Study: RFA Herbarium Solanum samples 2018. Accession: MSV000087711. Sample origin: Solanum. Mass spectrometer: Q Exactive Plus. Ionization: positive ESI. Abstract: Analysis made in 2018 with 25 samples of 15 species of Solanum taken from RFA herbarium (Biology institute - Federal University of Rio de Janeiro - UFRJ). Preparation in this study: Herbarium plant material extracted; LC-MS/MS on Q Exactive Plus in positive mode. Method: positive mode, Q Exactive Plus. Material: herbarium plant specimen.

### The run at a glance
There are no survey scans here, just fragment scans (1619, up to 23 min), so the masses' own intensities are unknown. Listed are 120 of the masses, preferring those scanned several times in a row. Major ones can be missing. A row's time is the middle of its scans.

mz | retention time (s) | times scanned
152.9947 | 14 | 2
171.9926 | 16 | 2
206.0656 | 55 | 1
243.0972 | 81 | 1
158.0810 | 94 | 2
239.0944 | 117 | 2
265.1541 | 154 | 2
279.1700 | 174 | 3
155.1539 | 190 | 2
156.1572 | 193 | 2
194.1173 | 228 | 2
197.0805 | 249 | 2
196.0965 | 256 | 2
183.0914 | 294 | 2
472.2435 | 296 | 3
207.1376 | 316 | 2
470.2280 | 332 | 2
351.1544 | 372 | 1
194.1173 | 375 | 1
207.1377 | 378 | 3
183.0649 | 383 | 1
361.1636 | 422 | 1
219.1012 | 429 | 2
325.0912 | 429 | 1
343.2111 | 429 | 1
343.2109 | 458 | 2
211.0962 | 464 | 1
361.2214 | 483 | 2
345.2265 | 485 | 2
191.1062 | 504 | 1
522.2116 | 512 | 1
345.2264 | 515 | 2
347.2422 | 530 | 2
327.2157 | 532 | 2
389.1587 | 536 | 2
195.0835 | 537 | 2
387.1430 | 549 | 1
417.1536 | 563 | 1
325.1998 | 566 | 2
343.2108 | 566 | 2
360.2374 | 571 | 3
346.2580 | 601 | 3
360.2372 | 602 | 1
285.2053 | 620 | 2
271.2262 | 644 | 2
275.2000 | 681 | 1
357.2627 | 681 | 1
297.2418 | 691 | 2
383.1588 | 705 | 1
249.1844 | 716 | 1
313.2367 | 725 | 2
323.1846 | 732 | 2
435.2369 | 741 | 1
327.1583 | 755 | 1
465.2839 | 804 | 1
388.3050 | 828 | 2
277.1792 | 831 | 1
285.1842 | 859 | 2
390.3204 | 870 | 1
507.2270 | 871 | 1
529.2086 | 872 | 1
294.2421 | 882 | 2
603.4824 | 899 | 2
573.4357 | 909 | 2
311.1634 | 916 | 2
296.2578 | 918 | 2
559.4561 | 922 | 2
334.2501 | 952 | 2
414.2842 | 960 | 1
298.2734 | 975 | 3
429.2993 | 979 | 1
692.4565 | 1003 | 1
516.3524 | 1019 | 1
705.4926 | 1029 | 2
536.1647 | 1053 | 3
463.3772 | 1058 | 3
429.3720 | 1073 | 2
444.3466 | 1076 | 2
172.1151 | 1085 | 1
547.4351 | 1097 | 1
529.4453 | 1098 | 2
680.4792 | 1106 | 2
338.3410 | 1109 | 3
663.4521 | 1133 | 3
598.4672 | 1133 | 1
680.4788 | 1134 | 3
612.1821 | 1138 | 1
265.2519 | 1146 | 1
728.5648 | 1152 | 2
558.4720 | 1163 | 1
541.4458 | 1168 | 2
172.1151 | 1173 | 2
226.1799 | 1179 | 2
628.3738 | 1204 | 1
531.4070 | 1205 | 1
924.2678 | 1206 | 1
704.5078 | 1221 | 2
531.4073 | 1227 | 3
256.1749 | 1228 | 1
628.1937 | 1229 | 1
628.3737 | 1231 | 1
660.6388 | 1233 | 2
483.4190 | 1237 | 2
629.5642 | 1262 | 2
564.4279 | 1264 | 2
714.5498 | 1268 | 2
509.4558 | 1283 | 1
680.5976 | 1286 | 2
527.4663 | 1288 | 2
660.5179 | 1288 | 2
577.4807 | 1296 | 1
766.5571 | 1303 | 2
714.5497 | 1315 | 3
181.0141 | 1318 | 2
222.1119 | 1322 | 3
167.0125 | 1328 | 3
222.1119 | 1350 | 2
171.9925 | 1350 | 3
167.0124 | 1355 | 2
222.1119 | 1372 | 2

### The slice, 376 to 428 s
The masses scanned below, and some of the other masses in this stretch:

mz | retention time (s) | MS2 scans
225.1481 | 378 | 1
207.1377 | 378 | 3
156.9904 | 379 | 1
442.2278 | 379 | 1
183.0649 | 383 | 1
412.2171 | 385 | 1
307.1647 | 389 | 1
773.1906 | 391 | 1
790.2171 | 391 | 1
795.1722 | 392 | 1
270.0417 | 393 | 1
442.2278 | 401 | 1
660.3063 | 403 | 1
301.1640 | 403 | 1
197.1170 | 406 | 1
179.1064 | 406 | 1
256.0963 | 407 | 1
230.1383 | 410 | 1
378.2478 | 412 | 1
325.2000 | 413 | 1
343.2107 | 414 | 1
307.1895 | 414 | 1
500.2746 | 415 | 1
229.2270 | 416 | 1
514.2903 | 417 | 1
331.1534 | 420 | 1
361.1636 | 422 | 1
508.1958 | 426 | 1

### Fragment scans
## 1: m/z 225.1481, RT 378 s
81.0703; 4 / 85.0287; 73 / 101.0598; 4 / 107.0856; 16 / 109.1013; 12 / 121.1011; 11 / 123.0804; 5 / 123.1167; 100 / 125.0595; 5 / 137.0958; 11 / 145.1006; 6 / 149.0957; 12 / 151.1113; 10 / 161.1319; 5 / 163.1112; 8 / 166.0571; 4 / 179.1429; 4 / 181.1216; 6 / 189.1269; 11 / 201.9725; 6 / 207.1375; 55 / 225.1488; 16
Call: Ion formula C13H21O3+; adduct and structure open. Estimated probability 1.00.
Annotated peaks: 225.1488 = C13H21O3+ (precursor) | 207.1375 = C13H19O2+ loss of H2O | 189.1269 = C13H17O+ loss of 2 H2O | 181.1216 = C11H17O2+ loss of C2H4O | 163.1112 = C11H15O+ loss of C2H6O2 | 161.1319 = C12H17+ loss of CH2O2 + H2O | 151.1113 = C10H15O+ loss of C3H6O2 | 149.0957 = C10H13O+ loss of C3H8O2 | 145.1006 = C11H13+ | 137.0958 = C9H13O+ loss of C4H8O2 | 125.0595 = C7H9O2+ | 123.1167 = C9H15+ | 123.0804 = C8H11O+ | 121.1011 = C9H13+ | 109.1013 = C8H13+ | 107.0856 = C8H11+ | 101.0598 = C5H9O2+ | 85.0287 = C4H5O2+

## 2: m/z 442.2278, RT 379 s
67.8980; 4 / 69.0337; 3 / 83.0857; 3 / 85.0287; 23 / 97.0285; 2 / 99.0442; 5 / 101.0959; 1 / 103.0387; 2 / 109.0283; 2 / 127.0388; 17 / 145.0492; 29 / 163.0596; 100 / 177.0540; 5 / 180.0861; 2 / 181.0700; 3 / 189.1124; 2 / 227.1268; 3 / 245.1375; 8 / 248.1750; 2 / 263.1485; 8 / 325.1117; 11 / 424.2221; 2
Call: C18H36NO11+; most likely C18H32O11 as [M+NH4]+. No structure assigned. Estimated probability 0.92. Likely class: Fatty Acyls.
Annotated peaks: 325.1117 = C12H21O10+ | 263.1485 = C12H23O6+ | 245.1375 = C12H21O5+ | 177.0540 = C10H9O3+ | 163.0596 = C6H11O5+ | 145.0492 = C6H9O4+ | 127.0388 = C6H7O3+ | 99.0442 = C5H7O2+ | 85.0287 = C4H5O2+

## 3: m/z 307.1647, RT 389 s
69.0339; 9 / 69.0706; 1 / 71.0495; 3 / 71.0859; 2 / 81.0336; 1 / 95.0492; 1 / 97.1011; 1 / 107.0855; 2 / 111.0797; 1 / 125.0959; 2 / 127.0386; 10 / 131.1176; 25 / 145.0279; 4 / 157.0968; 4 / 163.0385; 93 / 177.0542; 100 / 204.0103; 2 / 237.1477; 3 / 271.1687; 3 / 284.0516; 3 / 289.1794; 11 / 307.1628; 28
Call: Tentative composition C16H23N2O4+. This spectrum alone may not be enough to confirm it. Estimated probability 0.58.
Annotated peaks: 307.1628 = C16H23N2O4+ (precursor) | 177.0542 = C10H9O3+ | 163.0385 = C9H7O3+ | 157.0968 = C7H13N2O2+ | 131.1176 = C6H15N2O+ | 127.0386 = C6H7O3+ | 69.0339 = C4H5O+

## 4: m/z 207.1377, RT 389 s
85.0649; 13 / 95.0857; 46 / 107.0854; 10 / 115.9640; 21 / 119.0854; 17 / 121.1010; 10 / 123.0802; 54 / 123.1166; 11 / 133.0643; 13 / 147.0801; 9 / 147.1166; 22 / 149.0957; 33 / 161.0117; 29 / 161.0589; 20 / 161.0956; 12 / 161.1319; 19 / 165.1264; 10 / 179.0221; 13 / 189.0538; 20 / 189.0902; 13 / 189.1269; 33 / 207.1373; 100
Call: Ion formula C13H19O2+; adduct and structure open. Estimated probability 1.00.
Annotated peaks: 207.1373 = C13H19O2+ (precursor) | 189.1269 = C13H17O+ loss of H2O | 165.1264 = C11H17O+ loss of C2H2O | 161.1319 = C12H17+ loss of CH2O2 | 161.0956 = C11H13O+ loss of C2H6O | 149.0957 = C10H13O+ loss of C3H6O | 147.1166 = C11H15+ loss of C2H4O2 | 147.0801 = C10H11O+ loss of C3H8O | 133.0643 = C9H9O+ loss of C4H10O | 123.1166 = C9H15+ loss of C4H4O2 | 123.0802 = C8H11O+ loss of C5H8O | 121.1010 = C9H13+ loss of C4H6O2 | 119.0854 = C9H11+ loss of C4H8O2 | 107.0854 = C8H11+ | 95.0857 = C7H11+ | 85.0649 = C5H9O+

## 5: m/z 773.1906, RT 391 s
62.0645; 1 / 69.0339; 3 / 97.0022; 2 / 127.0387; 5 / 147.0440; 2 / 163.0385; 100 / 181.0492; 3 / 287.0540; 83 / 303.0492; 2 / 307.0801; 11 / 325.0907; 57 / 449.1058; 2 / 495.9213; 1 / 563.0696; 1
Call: [M+H]+ of C36H36O19; a weak lead is O=C(C=Cc1ccc(O)c(O)c1)OCC1OC(Oc2c(-c3ccc(O)cc3)oc3cc(OC4OC(CO)C(O)C(O)C4O)cc(O)c3c2=O)C(O)C(O)C1O or something close to it. Estimated probability 0.53. Likely class: Flavonoids.
Annotated peaks: 325.0907 = C15H17O8+ | 307.0801 = C15H15O7+ | 287.0540 = C15H11O6+ | 163.0385 = C9H7O3+ | 127.0387 = C6H7O3+
Structure candidates for C36H36O19 [M+H]+, most likely first: O=C(C=Cc1ccc(O)c(O)c1)OCC1OC(Oc2c(-c3ccc(O)cc3)oc3cc(OC4OC(CO)C(O)C(O)C4O)cc(O)c3c2=O)C(O)C(O)C1O 0.09 | O=C(C=Cc1ccc(O)c(O)c1)OCC1OC(Oc2cc(O)c3c(=O)c(OC4OC(CO)C(O)C(O)C4O)c(-c4ccc(O)cc4)oc3c2)C(O)C(O)C1O (in silico) 0.03 | none of these 0.88

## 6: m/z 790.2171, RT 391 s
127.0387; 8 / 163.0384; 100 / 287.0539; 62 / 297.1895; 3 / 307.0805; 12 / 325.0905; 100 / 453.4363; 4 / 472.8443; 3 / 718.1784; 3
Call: Elutes with scan 5, and together they fit one molecule, C36H36O19, as [M+H]+ there and [M+NH4]+ here. The ion is then C36H40NO19+.
Annotated peaks: 325.0905 = C15H17O8+ | 307.0805 = C15H15O7+ | 287.0539 = C15H11O6+ | 163.0384 = C9H7O3+ | 127.0387 = C6H7O3+
Structure candidates for C36H36O19 [M+NH4]+, most likely first: O=C(C=Cc1ccc(O)c(O)c1)OC1C(OC2C(Oc3c(-c4ccc(O)cc4)oc4cc(O)cc(O)c4c3=O)OC(CO)C(O)C2O)OC(CO)C(O)C1O 0.10 | O=C(C=Cc1ccc(O)c(O)c1)OCC1OC(OC2=Cc3c(cc(O)cc3OC3OC(CO)C(O)C(O)C3O)OC2=C2C=CC(=O)C(O)=C2)C(O)C(O)C1O (in silico) 0.07 | O=C(C=Cc1ccc(O)c(O)c1)OCC1OC(Oc2c(-c3ccc(O)cc3)oc3cc(OC4OC(CO)C(O)C(O)C4O)cc(O)c3c2=O)C(O)C(O)C1O 0.06 | none of these 0.77

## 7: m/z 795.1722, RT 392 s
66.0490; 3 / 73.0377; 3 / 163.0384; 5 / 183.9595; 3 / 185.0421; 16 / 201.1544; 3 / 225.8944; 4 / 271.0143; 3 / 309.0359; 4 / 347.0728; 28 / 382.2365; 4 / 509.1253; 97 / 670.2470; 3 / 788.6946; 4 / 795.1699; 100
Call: Elutes with scan 5, and the two masses fit one molecule, C36H36O19, as [M+H]+ there and [M+Na]+ here. The ion is then C36H36NaO19+.
Annotated peaks: 795.1699 = C36H36NaO19+ (precursor) | 509.1253 = C21H26NaO13+ | 347.0728 = C15H16NaO8+ | 185.0421 = C6H10NaO5+ | 163.0384 = C9H7O3+
Structure candidates for C36H36O19 [M+Na]+, most likely first: O=C(C=Cc1ccc(O)c(O)c1)OCC1OC(Oc2c(-c3ccc(O)cc3)oc3cc(OC4OC(CO)C(O)C(O)C4O)cc(O)c3c2=O)C(O)C(O)C1O 0.10 | O=C(C=Cc1ccc(O)c(O)c1)OCC1OC(OC2C(Oc3c(-c4ccc(O)cc4)oc4cc(O)cc(O)c4c3=O)OC(CO)C(O)C2O)C(O)C(O)C1O 0.07 | CC1OC(Oc2cc(O)c3c(=O)c(OC4OC(COC(=O)C=Cc5ccc(O)c(O)c5)C(O)C(O)C4O)c(-c4ccc(O)c(O)c4)oc3c2)C(O)C(O)C1O 0.07 | O=C(C=Cc1ccc(O)c(O)c1)OC1C(CO)OC(OCC2OC(Oc3cc(O)c4c(=O)cc(-c5ccc(O)c(O)c5)oc4c3)C(O)C(O)C2O)C(O)C1O 0.05 | O=C(C=Cc1ccc(O)c(O)c1)OCC1OC(OCC2OC(Oc3cc(O)c4c(=O)cc(-c5ccc(O)c(O)c5)oc4c3)C(O)C(O)C2O)C(O)C(O)C1O 0.05 | none of these 0.66

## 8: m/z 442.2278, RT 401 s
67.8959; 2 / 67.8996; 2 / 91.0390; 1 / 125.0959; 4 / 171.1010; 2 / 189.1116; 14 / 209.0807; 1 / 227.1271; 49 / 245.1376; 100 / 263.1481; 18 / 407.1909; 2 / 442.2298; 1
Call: Tentatively the lipid MGMG 9:1;O2 (C18H32O11, [M+NH4]+). Estimated probability 0.77.
Annotated peaks: 442.2298 = C18H36NO11+ (precursor) | 263.1481 = C12H23O6+ | 245.1376 = C12H21O5+ | 227.1271 = C12H19O4+ | 189.1116 = C9H17O4+

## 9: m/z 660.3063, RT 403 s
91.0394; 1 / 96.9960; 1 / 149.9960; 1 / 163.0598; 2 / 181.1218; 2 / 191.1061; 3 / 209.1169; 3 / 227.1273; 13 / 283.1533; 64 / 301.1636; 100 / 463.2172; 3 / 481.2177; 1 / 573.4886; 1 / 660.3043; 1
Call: C27H50NO17+; most likely C27H46O17 as [M+NH4]+. No structure assigned. Estimated probability 0.96.
Annotated peaks: 660.3043 = C27H50NO17+ (precursor) | 301.1636 = C15H25O6+ | 283.1533 = C15H23O5+ | 227.1273 = C12H19O4+

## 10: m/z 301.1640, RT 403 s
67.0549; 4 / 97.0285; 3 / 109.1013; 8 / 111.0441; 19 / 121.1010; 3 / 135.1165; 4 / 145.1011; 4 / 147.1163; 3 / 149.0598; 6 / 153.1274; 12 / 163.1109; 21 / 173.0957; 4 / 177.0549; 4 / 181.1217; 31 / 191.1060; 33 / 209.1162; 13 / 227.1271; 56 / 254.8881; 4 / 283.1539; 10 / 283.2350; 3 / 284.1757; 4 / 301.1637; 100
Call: Tentative composition C15H25O6+. Estimated probability 0.81.
Annotated peaks: 301.1637 = C15H25O6+ (precursor) | 283.1539 = C15H23O5+ loss of H2O | 227.1271 = C12H19O4+ loss of C3H6O2 | 209.1162 = C12H17O3+ loss of C3H8O3 | 191.1060 = C12H15O2+ | 181.1217 = C11H17O2+ | 173.0957 = C12H13O+ | 163.1109 = C11H15O+ | 153.1274 = C10H17O+ | 149.0598 = C9H9O2+ | 147.1163 = C11H15+ | 145.1011 = C11H13+ | 135.1165 = C10H15+ | 121.1010 = C9H13+ | 111.0441 = C6H7O2+ | 109.1013 = C8H13+ | 97.0285 = C5H5O2+ | 67.0549 = C5H7+

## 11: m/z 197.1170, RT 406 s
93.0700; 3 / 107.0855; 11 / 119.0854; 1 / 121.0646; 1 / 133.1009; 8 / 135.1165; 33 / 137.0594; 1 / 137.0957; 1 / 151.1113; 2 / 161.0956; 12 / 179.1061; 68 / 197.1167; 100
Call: [M+H]+, C11H16O3, CC1(C)CC(O)CC2(C)OC(=O)C=C12, Loliolide [level 2]. Compound class: Benzofurans.
Annotated peaks: 197.1167 = C11H17O3+ (precursor) | 179.1061 = C11H15O2+ loss of H2O | 161.0956 = C11H13O+ loss of 2 H2O | 151.1113 = C10H15O+ loss of CH2O2 | 137.0957 = C9H13O+ loss of C2H4O2 | 137.0594 = C8H9O2+ loss of C3H8O | 135.1165 = C10H15+ loss of CH2O3 | 133.1009 = C10H13+ loss of CH2O2 + H2O | 121.0646 = C8H9O+ loss of C3H8O2 | 119.0854 = C9H11+ loss of C2H6O3 | 107.0855 = C8H11+ loss of C3H6O3 | 93.0700 = C7H9+

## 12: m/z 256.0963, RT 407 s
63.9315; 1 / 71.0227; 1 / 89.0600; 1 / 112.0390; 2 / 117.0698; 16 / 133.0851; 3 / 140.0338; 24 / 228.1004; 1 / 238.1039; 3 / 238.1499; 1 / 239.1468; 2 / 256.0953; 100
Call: C15H14NO3+; most likely C15H13NO3 as [M+H]+. No structure assigned. Estimated probability 0.76.
Annotated peaks: 256.0953 = C15H14NO3+ (precursor) | 140.0338 = C6H6NO3+ | 117.0698 = C9H9+ | 112.0390 = C5H6NO2+

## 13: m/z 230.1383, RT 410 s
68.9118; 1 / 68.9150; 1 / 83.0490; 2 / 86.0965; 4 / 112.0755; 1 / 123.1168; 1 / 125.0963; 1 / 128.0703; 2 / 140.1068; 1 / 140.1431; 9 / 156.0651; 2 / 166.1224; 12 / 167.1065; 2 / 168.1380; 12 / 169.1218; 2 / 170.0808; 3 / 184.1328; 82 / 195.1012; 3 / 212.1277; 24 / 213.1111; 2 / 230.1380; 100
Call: C11H20NO4+; most likely C11H19NO4 as [M+H]+. No structure assigned. Estimated probability 0.93. Likely class: Carboxylic acids and derivatives.
Annotated peaks: 230.1380 = C11H20NO4+ (precursor) | 212.1277 = C11H18NO3+ loss of H2O | 184.1328 = C10H18NO2+ loss of CH2O2 | 168.1380 = C10H18NO+ loss of CH2O3 | 166.1224 = C10H16NO+ loss of CH2O2 + H2O | 140.1431 = C9H18N+ loss of C2H2O4 | 86.0965 = C5H12N+
Structure candidates for C11H19NO4 [M+H]+, most likely first: 1-(5-carboxypentyl)pyrrolidine-2-carboxylic acid, O=C(O)CCCCCN1CCCC1C(=O)O 0.24 | CC(C)CC(C(=O)O)N1CCCC1C(=O)O 0.13 | O=C(O)CCCC(NC1CCCC1)C(=O)O 0.05 | C=CCCCNC(CCCC(=O)O)C(=O)O (in silico) 0.03 | none of these 0.55

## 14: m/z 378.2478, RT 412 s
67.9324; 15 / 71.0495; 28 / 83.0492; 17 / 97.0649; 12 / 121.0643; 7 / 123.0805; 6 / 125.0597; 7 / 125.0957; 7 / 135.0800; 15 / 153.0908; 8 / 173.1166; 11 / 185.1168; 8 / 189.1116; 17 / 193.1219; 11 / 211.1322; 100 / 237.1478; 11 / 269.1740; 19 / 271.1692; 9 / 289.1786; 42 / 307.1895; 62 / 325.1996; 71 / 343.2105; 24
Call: Tentative composition C18H36NO7+. Estimated probability 0.79.
Annotated peaks: 343.2105 = C18H31O6+ loss of H2O + NH3 | 325.1996 = C18H29O5+ loss of 2 H2O + NH3 | 307.1895 = C18H27O4+ | 289.1786 = C18H25O3+ | 269.1740 = C15H25O4+ | 193.1219 = C12H17O2+ | 189.1116 = C9H17O4+ | 185.1168 = C10H17O3+ | 173.1166 = C9H17O3+ | 153.0908 = C9H13O2+ | 135.0800 = C9H11O+ | 125.0957 = C8H13O+ | 125.0597 = C7H9O2+ | 123.0805 = C8H11O+ | 121.0643 = C8H9O+ | 97.0649 = C6H9O+ | 83.0492 = C5H7O+ | 71.0495 = C4H7O+

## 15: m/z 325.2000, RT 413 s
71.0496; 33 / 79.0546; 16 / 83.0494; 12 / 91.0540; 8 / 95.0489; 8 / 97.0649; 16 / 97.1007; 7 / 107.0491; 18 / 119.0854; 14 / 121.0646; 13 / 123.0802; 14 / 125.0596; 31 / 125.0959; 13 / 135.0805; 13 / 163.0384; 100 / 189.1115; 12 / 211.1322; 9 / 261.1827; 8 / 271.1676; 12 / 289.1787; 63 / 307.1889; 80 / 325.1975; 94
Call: Mass differences fit H2O to 307.1889, 2 H2O to 289.1787, 3 H2O to 271.1676. Low-mass fragments fit 135.0805 C9H11O+, 125.0959 C8H13O+, 125.0596 C7H9O2+, 123.0802 C8H11O+, 121.0646 C8H9O+, 119.0854 C9H11+, 107.0491 C7H7O+, 97.1007 C7H13+, 97.0649 C6H9O+, 95.0489 C6H7O+, 91.0540 C7H7+, 83.0494 C5H7O+, 79.0546 C6H7+.

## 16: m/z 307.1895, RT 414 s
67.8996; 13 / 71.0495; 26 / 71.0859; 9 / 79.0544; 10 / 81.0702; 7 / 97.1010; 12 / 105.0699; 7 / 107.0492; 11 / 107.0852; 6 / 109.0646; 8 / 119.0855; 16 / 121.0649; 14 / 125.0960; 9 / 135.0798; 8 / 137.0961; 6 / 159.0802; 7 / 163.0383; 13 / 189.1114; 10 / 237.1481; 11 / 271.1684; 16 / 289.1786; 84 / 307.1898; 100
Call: Ion formula C18H27O4+; adduct and structure open. Estimated probability 0.99.
Annotated peaks: 307.1898 = C18H27O4+ (precursor) | 289.1786 = C18H25O3+ loss of H2O | 271.1684 = C18H23O2+ loss of 2 H2O | 237.1481 = C14H21O3+ loss of C4H6O | 189.1114 = C9H17O4+ | 163.0383 = C9H7O3+ | 159.0802 = C11H11O+ | 137.0961 = C9H13O+ | 135.0798 = C9H11O+ | 125.0960 = C8H13O+ | 121.0649 = C8H9O+ | 119.0855 = C9H11+ | 109.0646 = C7H9O+ | 107.0852 = C8H11+ | 107.0492 = C7H7O+ | 105.0699 = C8H9+ | 97.1010 = C7H13+ | 81.0702 = C6H9+ | 79.0544 = C6H7+ | 71.0859 = C5H11+ | 71.0495 = C4H7O+

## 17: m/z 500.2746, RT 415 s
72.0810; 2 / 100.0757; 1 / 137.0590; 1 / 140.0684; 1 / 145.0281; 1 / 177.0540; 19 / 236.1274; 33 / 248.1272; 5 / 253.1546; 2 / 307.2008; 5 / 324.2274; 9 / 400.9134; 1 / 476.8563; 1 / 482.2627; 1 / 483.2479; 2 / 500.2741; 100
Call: C27H38N3O6+; most likely C27H37N3O6 as [M+H]+. No structure assigned. Estimated probability 0.97.
Annotated peaks: 500.2741 = C27H38N3O6+ (precursor) | 483.2479 = C27H35N2O6+ loss of NH3 | 324.2274 = C17H30N3O3+ | 307.2008 = C17H27N2O3+ | 253.1546 = C13H21N2O3+ | 248.1272 = C14H18NO3+ | 236.1274 = C13H18NO3+ | 177.0540 = C10H9O3+ | 72.0810 = C4H10N+
Structure candidates for C27H37N3O6 [M+H]+, most likely first: COc1cc(C=CC(=O)NCCCCNCCCNC(=O)CCc2ccc(O)c(OC)c2)ccc1O (in silico) 0.09 | COc1cc(C=CC(=O)N(CCCCN)CCCNC(=O)CCc2ccc(O)c(OC)c2)ccc1O (in silico) 0.05 | none of these 0.86

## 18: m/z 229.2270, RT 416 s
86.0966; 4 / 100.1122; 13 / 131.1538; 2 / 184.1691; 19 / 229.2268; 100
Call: C13H29N2O+; most likely C13H28N2O as [M+H]+. No structure assigned. Estimated probability 0.92.
Annotated peaks: 229.2268 = C13H29N2O+ (precursor) | 184.1691 = C11H22NO+ loss of C2H7N | 131.1538 = C7H19N2+ loss of C6H10O | 100.1122 = C6H14N+ | 86.0966 = C5H12N+

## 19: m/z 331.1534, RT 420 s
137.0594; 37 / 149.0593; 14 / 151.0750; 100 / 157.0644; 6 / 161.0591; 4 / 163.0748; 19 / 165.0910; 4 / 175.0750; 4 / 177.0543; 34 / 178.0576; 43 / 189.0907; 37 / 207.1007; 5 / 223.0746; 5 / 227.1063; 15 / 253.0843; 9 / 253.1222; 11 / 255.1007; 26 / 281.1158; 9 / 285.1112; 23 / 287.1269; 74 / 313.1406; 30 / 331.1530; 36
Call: C19H23O5+; most likely C19H22O5 as [M+H]+. No structure assigned. Estimated probability 0.92.
Annotated peaks: 331.1530 = C19H23O5+ (precursor) | 287.1269 = C17H19O4+ loss of C2H4O | 285.1112 = C17H17O4+ loss of C2H6O | 255.1007 = C16H15O3+ loss of C3H8O2 | 253.1222 = C17H17O2+ loss of C2H6O3 | 227.1063 = C15H15O2+ | 207.1007 = C12H15O3+ | 189.0907 = C12H13O2+ | 177.0543 = C10H9O3+ | 163.0748 = C10H11O2+ | 161.0591 = C10H9O2+ | 157.0644 = C11H9O+ | 151.0750 = C9H11O2+ | 149.0593 = C9H9O2+ | 137.0594 = C8H9O2+

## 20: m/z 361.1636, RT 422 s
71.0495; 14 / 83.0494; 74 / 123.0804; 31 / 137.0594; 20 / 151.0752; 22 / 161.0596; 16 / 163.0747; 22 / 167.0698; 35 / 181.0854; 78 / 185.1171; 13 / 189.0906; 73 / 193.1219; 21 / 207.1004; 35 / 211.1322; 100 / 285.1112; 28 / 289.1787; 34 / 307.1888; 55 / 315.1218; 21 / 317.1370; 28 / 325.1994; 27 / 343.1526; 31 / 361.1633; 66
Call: Ion formula C20H25O6+; adduct and structure open. Estimated probability 1.00.
Annotated peaks: 361.1633 = C20H25O6+ (precursor) | 343.1526 = C20H23O5+ loss of H2O | 317.1370 = C18H21O5+ loss of C2H4O | 315.1218 = C18H19O5+ loss of C2H6O | 289.1787 = C18H25O3+ loss of C2O3 | 285.1112 = C17H17O4+ loss of C3H8O2 | 211.1322 = C12H19O3+ | 207.1004 = C12H15O3+ | 193.1219 = C12H17O2+ | 189.0906 = C12H13O2+ | 185.1171 = C10H17O3+ | 181.0854 = C10H13O3+ | 167.0698 = C9H11O3+ | 163.0747 = C10H11O2+ | 161.0596 = C10H9O2+ | 151.0752 = C9H11O2+ | 137.0594 = C8H9O2+ | 123.0804 = C8H11O+ | 83.0494 = C5H7O+ | 71.0495 = C4H7O+

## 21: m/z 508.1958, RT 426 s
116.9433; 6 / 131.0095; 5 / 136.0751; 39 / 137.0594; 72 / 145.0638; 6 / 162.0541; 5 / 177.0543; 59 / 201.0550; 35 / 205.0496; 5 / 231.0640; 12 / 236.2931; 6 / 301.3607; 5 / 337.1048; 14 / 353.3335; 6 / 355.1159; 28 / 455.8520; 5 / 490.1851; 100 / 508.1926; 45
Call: Tentative composition C28H30NO8+. Estimated probability 0.58.
Annotated peaks: 508.1926 = C28H30NO8+ (precursor) | 490.1851 = C28H28NO7+ loss of H2O | 231.0640 = C13H11O4+ | 205.0496 = C11H9O4+ | 201.0550 = C12H9O3+ | 177.0543 = C10H9O3+ | 162.0541 = C9H8NO2+ | 145.0638 = C10H9O+ | 137.0594 = C8H9O2+ | 136.0751 = C8H10NO+

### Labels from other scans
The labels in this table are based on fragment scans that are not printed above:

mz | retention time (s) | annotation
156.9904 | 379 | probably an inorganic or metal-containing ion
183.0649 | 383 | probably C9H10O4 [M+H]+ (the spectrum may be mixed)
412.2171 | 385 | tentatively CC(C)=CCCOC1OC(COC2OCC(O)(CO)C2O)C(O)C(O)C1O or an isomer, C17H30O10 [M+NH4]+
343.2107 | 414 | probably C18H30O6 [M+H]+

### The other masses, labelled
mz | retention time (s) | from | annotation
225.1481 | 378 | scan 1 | C13H21O3+
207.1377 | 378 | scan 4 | C13H19O2+
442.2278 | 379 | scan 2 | probably C18H32O11 [M+NH4]+
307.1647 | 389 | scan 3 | tentatively C16H23N2O4+
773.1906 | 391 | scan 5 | tentatively O=C(C=Cc1ccc(O)c(O)c1)OCC1OC(Oc2c(-c3ccc(O)cc3)oc3cc(OC4OC(CO)C(O)C(O)C4O)cc(O)c3c2=O)C(O)C(O)C1O or an isomer, C36H36O19 [M+H]+
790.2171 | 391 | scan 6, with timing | probably [M+NH4]+ of the molecule that gives 773.1906 (C36H36O19)
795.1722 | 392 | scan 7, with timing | probably [M+Na]+ of the molecule that gives 773.1906 (C36H36O19)
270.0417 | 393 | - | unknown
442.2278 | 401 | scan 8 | tentatively MGMG 9:1;O2, C18H32O11 [M+NH4]+
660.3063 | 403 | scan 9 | probably C27H46O17 [M+NH4]+
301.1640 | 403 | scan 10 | tentatively C15H25O6+
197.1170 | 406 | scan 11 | putatively Loliolide, C11H16O3 [M+H]+
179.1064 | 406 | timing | probably [M+H-H2O]+ of the molecule that gives 197.1170 (putatively Loliolide)
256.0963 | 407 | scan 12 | probably C15H13NO3 [M+H]+
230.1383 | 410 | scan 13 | probably C11H19NO4 [M+H]+
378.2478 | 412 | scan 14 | tentatively C18H36NO7+
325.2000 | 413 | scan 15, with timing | probably [M+H-H2O]+ of the molecule that gives 343.2107 (C18H30O6)
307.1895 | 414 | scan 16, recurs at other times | C18H27O4+ (perhaps background, or a peak's tail)
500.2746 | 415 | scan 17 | probably C27H37N3O6 [M+H]+
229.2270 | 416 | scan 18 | probably C13H28N2O [M+H]+
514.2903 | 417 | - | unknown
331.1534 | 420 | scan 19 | probably C19H22O5 [M+H]+
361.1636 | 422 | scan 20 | C20H25O6+
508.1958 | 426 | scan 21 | tentatively C28H30NO8+

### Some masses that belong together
- At 391 s, 3 masses probably come from one molecule, tentatively O=C(C=Cc1ccc(O)c(O)c1)OCC1OC(Oc2c(-c3ccc(O)cc3)oc3cc(OC4OC(CO)C(O)C(O)C4O)cc(O)c3c2=O)C(O)C(O)C1O or an isomer (C36H36O19): 773.1906 [M+H]+, 795.1722 [M+Na]+ and 790.2171 [M+NH4]+.
- At 406 s, 2 masses probably come from one molecule, putatively Loliolide (C11H16O3): 197.1170 [M+H]+ and 179.1064 [M+H-H2O]+.
- At 414 s, 2 masses probably come from one molecule, C18H30O6: 343.2107 [M+H]+ and 325.2000 [M+H-H2O]+.